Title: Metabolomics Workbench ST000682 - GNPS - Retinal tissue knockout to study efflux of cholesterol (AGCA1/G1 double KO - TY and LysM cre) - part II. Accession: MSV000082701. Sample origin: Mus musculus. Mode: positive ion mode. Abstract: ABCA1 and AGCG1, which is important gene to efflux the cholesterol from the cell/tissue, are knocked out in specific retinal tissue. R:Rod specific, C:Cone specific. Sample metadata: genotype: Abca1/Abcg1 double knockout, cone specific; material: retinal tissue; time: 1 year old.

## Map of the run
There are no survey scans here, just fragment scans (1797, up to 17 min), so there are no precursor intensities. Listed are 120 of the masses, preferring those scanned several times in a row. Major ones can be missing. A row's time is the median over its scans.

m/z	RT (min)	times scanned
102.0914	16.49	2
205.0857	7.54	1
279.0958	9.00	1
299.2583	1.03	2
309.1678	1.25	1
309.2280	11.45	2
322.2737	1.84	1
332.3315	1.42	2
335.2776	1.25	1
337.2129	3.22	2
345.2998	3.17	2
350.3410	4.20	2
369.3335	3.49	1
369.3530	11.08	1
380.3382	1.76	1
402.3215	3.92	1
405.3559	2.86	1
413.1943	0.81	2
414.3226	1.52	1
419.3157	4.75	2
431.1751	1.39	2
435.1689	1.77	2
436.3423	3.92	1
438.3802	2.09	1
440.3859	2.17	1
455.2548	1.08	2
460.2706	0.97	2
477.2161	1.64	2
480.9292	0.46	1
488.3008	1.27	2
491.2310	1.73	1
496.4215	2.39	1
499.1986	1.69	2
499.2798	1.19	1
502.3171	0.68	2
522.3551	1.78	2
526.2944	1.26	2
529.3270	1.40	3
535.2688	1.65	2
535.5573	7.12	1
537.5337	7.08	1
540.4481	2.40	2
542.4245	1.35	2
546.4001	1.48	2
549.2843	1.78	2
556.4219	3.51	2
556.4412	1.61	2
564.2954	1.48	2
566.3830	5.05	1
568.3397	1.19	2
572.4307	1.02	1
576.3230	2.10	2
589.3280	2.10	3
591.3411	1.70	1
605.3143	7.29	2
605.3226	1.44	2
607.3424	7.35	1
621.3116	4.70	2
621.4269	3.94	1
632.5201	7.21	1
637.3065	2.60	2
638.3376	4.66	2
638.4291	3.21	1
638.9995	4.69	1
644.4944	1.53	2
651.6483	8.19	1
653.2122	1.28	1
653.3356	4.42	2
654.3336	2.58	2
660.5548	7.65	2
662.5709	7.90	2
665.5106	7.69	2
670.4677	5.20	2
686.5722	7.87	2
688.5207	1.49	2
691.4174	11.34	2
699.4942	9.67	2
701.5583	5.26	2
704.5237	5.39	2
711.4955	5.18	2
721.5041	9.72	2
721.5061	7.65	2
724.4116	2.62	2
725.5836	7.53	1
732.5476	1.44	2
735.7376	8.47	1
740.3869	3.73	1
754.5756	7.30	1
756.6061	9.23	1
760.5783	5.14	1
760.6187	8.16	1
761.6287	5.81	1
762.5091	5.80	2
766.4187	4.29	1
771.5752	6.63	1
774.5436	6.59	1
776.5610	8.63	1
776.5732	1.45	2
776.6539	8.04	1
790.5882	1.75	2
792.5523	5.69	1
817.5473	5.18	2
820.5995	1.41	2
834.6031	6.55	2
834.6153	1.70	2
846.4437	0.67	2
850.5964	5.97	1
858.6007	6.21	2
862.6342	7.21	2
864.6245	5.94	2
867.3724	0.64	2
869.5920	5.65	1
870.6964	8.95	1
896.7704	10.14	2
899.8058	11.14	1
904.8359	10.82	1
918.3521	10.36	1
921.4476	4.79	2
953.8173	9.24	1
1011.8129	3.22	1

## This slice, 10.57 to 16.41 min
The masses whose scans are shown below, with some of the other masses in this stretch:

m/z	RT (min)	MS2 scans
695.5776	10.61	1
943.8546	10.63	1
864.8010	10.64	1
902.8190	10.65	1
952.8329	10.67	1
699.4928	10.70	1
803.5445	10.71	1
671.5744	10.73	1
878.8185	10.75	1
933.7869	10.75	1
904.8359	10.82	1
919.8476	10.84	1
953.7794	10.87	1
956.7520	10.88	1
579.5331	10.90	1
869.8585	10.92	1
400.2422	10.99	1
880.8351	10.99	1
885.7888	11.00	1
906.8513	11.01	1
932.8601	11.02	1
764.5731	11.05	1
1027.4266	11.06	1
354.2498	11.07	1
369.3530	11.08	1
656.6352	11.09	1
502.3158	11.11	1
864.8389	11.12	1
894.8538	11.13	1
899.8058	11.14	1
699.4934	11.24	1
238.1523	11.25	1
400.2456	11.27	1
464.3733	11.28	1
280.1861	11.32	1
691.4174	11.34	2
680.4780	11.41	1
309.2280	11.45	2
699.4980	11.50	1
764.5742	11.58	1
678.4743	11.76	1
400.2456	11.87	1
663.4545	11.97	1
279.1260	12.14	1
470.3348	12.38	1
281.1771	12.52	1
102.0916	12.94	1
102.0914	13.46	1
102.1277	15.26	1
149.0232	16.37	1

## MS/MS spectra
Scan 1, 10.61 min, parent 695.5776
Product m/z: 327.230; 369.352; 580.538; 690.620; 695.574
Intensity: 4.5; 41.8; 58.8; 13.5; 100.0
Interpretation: Ion formula probably C47H76NaO2+. This scan alone may not settle the call.

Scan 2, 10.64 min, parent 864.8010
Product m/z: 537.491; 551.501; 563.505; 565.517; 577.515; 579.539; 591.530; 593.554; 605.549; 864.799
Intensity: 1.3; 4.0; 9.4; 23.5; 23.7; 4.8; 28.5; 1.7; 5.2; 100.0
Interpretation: Level 3: TG 51:1 | C54H102O6 | [M+NH4]+.
Assigned peaks: 551.501 C35H67O4+ | 563.505 C36H67O4+ | 565.517 C36H69O4+ | 593.554 C38H73O4+ | 605.549 C39H73O4+ | 864.799 precursor

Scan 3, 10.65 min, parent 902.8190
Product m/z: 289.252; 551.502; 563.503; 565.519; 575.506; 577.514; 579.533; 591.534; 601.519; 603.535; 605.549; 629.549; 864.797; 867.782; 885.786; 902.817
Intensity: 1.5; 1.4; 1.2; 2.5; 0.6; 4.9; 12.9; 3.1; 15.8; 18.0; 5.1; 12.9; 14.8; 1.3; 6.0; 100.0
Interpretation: Ion formula C57H108NO6+; adduct and structure open. Class: Glycerolipids.
Assigned peaks: 289.252 C20H33O+ | 551.502 C35H67O4+ | 563.503 C36H67O4+ | 565.519 C36H69O4+ | 579.533 C37H71O4+ | 591.534 C38H71O4+ | 601.519 C39H69O4+ | 603.535 C39H71O4+ | 605.549 C39H73O4+ | 629.549 C41H73O4+ | 864.797 C54H106NO6+ (loss of C3H2) | 867.782 C57H103O5+ (loss of H2O + NH3) | 885.786 C57H105O6+ (loss of NH3) | 902.817 precursor

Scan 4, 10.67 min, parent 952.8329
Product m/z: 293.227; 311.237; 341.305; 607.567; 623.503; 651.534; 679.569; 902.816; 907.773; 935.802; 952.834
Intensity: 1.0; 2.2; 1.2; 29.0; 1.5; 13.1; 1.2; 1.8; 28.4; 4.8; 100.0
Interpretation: Lipid: TG 58:6 (C61H106O6, [M+NH4]+).
Assigned peaks: 311.237 C22H31O+ | 341.305 C21H41O3+ | 607.567 C39H75O4+ | 623.503 C41H67O4+ | 651.534 C43H71O4+ | 679.569 C45H75O4+ | 902.816 C57H108NO6+ (loss of C4H2) | 907.773 C59H103O6+ (loss of C2H7N) | 935.802 C61H107O6+ (loss of NH3) | 952.834 precursor

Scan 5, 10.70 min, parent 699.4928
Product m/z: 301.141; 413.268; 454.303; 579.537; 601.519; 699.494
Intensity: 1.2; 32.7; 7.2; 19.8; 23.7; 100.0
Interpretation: Ion formula probably C37H73NaO8P+.
Assigned peaks: 413.268 C19H42O7P+ | 601.519 C37H70NaO4+ (loss of H3PO4) | 699.494 precursor

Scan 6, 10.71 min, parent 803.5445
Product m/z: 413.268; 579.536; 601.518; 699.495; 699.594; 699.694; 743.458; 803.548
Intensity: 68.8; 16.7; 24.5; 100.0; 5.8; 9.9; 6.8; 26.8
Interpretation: Ion formula probably C48H76NaO8+.
Assigned peaks: 579.536 C37H71O4+ | 803.548 precursor

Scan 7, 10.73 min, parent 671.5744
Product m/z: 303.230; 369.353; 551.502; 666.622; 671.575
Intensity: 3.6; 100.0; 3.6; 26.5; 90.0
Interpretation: [M+Na]+ of CE 18:2, C45H76O2. This ion alone may not settle the call.
Assigned peaks: 369.353 C27H45+ | 671.575 precursor

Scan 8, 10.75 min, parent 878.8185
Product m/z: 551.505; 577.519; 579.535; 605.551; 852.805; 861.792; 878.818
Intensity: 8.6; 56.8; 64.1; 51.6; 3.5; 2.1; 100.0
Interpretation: Level 3: TG 52:1 | C55H104O6 | [M+NH4]+.
Assigned peaks: 551.505 C35H67O4+ | 577.519 C37H69O4+ | 579.535 C37H71O4+ | 605.551 C39H73O4+ | 852.805 C53H106NO6+ (loss of C2H2) | 878.818 precursor

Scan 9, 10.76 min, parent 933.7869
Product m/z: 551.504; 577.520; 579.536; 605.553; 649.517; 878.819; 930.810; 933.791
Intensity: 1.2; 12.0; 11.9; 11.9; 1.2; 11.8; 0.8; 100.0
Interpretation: Ion formula probably C59H106NaO6+.
Assigned peaks: 577.520 C37H69O4+ | 579.536 C37H71O4+ | 605.553 C39H73O4+ | 649.517 C41H70NaO4+ | 933.791 precursor

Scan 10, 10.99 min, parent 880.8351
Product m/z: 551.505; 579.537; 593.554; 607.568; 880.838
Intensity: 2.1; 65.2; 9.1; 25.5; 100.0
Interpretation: Likely formula C55H106O6 ([M+NH4]+, ion C55H110NO6+).
Assigned peaks: 579.537 C37H71O4+ | 593.554 C38H73O4+ | 607.568 C39H75O4+ | 880.838 precursor

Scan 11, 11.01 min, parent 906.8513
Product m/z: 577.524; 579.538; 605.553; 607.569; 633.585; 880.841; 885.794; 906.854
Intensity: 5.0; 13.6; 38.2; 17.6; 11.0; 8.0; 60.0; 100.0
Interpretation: triacylglycerol; TG 54:1; C57H108O6; [M+NH4]+.
Assigned peaks: 579.538 C37H71O4+ | 605.553 C39H73O4+ | 607.569 C39H75O4+ | 633.585 C41H77O4+ | 906.854 precursor

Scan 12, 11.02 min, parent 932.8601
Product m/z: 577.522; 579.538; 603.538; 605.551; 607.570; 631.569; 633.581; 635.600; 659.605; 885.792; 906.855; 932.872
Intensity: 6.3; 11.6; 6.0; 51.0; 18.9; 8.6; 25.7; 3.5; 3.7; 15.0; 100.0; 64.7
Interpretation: Lipid: TG 56:2 (C59H110O6, [M+NH4]+).
Assigned peaks: 577.522 C37H69O4+ | 579.538 C37H71O4+ | 603.538 C39H71O4+ | 605.551 C39H73O4+ | 631.569 C41H75O4+ | 633.581 C41H77O4+ | 932.872 precursor

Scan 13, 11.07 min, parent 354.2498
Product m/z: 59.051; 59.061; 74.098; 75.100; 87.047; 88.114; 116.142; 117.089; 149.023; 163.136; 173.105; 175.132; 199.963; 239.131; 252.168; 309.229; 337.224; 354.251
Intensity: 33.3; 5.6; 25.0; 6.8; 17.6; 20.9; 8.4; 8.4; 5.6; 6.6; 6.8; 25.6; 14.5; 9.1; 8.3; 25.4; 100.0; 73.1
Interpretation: Mass differences fit NH3 to 337.224, CH3NO to 309.229. Fragments with one fitting formula: 116.142 C7H18N+, 59.061 C2H7N2+.

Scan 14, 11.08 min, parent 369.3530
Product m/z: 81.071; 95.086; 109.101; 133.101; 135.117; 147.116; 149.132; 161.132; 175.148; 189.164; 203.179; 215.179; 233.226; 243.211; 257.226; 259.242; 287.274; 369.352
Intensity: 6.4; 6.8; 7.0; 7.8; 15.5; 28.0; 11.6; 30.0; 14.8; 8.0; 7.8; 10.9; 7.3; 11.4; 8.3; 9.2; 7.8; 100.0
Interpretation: Ion formula C27H45+; adduct and structure open.
Assigned peaks: 81.071 C6H9+ | 95.086 C7H11+ | 109.101 C8H13+ | 133.101 C10H13+ | 135.117 C10H15+ | 147.116 C11H15+ | 149.132 C11H17+ | 161.132 C12H17+ | 175.148 C13H19+ | 189.164 C14H21+ | 203.179 C15H23+ | 215.179 C16H23+ | 233.226 C17H29+ | 243.211 C18H27+ | 257.226 C19H29+ | 259.242 C19H31+ | 287.274 C21H35+ (loss of C6H10) | 369.352 precursor

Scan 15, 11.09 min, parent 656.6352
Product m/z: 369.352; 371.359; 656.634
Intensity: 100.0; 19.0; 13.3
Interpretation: CE 17:0, C44H78O2, [M+NH4]+; cholesteryl ester by its class-specific fragments.
Assigned peaks: 369.352 C27H45+ | 656.634 precursor

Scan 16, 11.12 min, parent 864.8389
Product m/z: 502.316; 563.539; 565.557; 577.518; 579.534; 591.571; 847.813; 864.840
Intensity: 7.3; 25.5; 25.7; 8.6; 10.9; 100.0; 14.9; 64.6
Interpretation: Ion formula probably C55H110NO5+.
Assigned peaks: 563.539 C37H71O3+ | 565.557 C37H73O3+ | 579.534 C37H71O4+ | 591.571 C39H75O3+ | 847.813 C55H107O5+ (loss of NH3) | 864.840 precursor

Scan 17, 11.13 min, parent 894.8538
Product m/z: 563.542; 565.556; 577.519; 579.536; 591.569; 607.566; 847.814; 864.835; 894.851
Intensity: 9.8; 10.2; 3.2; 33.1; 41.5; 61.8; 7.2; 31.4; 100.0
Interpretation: Ion formula C56H112NO6+; adduct and structure open.
Assigned peaks: 563.542 C37H71O3+ | 565.556 C37H73O3+ | 579.536 C37H71O4+ | 591.569 C39H75O3+ | 607.566 C39H75O4+ | 847.814 C55H107O5+ (loss of CH5NO) | 864.835 C55H110NO5+ (loss of CH2O) | 894.851 precursor

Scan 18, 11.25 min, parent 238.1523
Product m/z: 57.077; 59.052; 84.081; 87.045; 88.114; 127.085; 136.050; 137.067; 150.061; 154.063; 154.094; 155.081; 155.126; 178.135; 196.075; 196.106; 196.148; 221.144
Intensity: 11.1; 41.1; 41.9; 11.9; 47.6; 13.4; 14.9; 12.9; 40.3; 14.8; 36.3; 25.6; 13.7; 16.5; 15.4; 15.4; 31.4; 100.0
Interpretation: Mass differences fit C3H6 to 196.106. Fragments with one fitting formula: 84.081 C5H10N+. Commonly read as 84.081 (lysine or pipecolate immonium), though other structures fit.

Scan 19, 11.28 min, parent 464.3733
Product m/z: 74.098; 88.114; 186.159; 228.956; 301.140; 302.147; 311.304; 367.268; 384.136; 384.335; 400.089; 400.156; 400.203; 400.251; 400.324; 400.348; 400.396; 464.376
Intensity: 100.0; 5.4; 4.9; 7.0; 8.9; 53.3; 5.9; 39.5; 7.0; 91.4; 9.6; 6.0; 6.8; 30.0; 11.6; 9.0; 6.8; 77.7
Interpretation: Ion formula probably C28H50NO4+. This scan alone may not settle the call.

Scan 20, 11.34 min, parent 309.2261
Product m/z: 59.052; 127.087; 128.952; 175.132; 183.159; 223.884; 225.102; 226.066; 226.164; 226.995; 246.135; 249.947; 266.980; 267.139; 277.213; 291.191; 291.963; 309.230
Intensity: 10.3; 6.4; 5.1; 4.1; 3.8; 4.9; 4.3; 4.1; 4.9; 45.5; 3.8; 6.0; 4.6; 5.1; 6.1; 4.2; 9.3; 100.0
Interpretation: Fragments with one fitting formula: 127.087 C6H11N2O+.

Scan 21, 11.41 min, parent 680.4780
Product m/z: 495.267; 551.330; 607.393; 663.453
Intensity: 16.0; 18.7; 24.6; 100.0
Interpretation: Likely Tris(2,4-di-tert-butylphenyl)phosphate, CC(C)(C)c1ccc(OP(=O)(Oc2ccc(C(C)(C)C)cc2C(C)(C)C)Oc2ccc(C(C)(C)C)cc2C(C)(C)C)c(C(C)(C)C)c1 or a close isomer (C42H63O4P, [M+NH4]+).
Possible structures for C42H63O4P [M+NH4]+ (probability): Tris(2,4-di-tert-butylphenyl)phosphate, CC(C)(C)c1ccc(OP(=O)(Oc2ccc(C(C)(C)C)cc2C(C)(C)C)Oc2ccc(C(C)(C)C)cc2C(C)(C)C)c(C(C)(C)C)c1: 36% | tris(3,5-ditert-butylphenyl) phosphate, CC(C)(C)c1cc(OP(=O)(Oc2cc(C(C)(C)C)cc(C(C)(C)C)c2)Oc2cc(C(C)(C)C)cc(C(C)(C)C)c2)cc(C(C)(C)C)c1: 4% | something else: 60%
Assigned peaks: 495.267 C30H40O4P+ | 551.330 C34H48O4P+ | 607.393 C38H56O4P+ (loss of C4H11N) | 663.453 C42H64O4P+ (loss of NH3)

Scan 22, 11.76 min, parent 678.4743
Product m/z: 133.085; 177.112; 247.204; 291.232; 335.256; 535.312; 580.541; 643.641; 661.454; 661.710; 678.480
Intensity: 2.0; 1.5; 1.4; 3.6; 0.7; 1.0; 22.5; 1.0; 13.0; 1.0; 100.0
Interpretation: Likely formula C35H64O11 ([M+NH4]+, ion C35H68NO11+).

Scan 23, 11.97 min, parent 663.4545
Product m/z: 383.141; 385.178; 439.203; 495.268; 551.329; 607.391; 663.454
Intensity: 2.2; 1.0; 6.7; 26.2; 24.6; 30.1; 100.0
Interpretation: C42H63O4P, seen as [M+H]+. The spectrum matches Tris(2,4-di-tert-butylphenyl)phosphate, CC(C)(C)c1ccc(OP(=O)(Oc2ccc(C(C)(C)C)cc2C(C)(C)C)Oc2ccc(C(C)(C)C)cc2C(C)(C)C)c(C(C)(C)C)c1 (MSI level 2).
Assigned peaks: 383.141 C22H24O4P+ | 439.203 C26H32O4P+ | 495.268 C30H40O4P+ | 551.329 C34H48O4P+ | 607.391 C38H56O4P+ (loss of C4H8) | 663.454 precursor

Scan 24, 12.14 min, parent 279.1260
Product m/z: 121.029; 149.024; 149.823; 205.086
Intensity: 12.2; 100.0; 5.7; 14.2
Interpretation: Candidate ion formulas, none certain: C12H23O5S+ 0.17.

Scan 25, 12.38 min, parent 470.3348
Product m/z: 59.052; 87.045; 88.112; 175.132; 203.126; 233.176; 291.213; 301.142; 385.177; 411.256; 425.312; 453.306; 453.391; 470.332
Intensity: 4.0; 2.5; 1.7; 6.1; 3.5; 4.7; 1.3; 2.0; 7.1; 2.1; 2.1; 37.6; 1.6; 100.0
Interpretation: Mass differences fit NH3 to 453.306. Fragments with one fitting formula: 87.045 C4H7O2+. Candidate ion formulas, none certain: C26H45N3NaO3+ 0.31.

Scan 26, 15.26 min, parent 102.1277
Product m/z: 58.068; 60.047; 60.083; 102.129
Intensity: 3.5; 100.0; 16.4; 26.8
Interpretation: Ion formula probably C6H16N+. Some main peaks are unassigned, so the spectrum may be mixed.

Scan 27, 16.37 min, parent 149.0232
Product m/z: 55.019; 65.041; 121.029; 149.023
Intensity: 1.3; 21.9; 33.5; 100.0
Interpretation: Ion formula C8H5O3+; adduct and structure open.
Assigned peaks: 121.029 C7H5O2+ (loss of CO) | 149.023 precursor

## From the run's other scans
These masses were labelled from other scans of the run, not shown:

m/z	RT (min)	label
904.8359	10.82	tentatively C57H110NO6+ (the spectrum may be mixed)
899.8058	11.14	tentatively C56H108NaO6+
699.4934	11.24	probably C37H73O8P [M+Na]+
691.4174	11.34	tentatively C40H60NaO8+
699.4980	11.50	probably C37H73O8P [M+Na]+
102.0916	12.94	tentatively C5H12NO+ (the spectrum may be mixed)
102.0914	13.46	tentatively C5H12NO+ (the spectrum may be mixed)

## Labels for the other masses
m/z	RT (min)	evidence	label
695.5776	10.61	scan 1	tentatively C47H76NaO2+
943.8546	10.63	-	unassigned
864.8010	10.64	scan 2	TG 51:1, C54H102O6 [M+NH4]+
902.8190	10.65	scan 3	C57H108NO6+
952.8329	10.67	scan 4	TG 58:6, C61H106O6 [M+NH4]+
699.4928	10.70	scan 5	tentatively C37H73NaO8P+
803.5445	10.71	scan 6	tentatively C48H76NaO8+
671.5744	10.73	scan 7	likely CE 18:2, C45H76O2 [M+Na]+
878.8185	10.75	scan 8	TG 52:1, C55H104O6 [M+NH4]+
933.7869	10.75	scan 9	tentatively C59H106NaO6+
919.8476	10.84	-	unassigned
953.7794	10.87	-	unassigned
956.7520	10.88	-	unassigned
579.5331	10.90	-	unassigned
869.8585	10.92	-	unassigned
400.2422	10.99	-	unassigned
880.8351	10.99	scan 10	probably C55H106O6 [M+NH4]+
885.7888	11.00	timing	probably [M+Na]+ of the molecule that gives 880.8351 (C55H106O6)
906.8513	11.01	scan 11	TG 54:1, C57H108O6 [M+NH4]+
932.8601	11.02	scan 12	TG 56:2, C59H110O6 [M+NH4]+
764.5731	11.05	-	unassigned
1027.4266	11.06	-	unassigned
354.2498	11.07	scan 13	unassigned
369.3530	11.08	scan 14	C27H45+
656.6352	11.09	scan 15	CE 17:0, C44H78O2 [M+NH4]+
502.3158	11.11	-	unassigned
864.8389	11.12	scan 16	tentatively C55H110NO5+
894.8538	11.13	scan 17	C56H112NO6+
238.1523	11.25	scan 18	unassigned
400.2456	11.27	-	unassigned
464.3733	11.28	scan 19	tentatively C28H50NO4+
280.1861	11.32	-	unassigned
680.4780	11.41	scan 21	likely Tris(2,4-di-tert-butylphenyl)phosphate or an isomer, C42H63O4P [M+NH4]+, usually a lab contaminant
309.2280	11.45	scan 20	unassigned
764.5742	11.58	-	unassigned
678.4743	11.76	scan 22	probably C35H64O11 [M+NH4]+
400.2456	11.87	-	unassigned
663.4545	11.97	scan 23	putatively Tris(2,4-di-tert-butylphenyl)phosphate, C42H63O4P [M+H]+, usually a lab contaminant
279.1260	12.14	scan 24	unassigned
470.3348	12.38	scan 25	unassigned
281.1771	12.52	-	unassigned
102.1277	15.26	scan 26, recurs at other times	tentatively C6H16N+ (the spectrum may be mixed) (perhaps background, or a peak's tail)
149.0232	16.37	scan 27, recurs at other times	C8H5O3+ (perhaps background, or a peak's tail)

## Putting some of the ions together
- At 10.99 min, 2 masses probably come from one molecule, C55H106O6: 880.8351 [M+NH4]+ and 885.7888 [M+Na]+.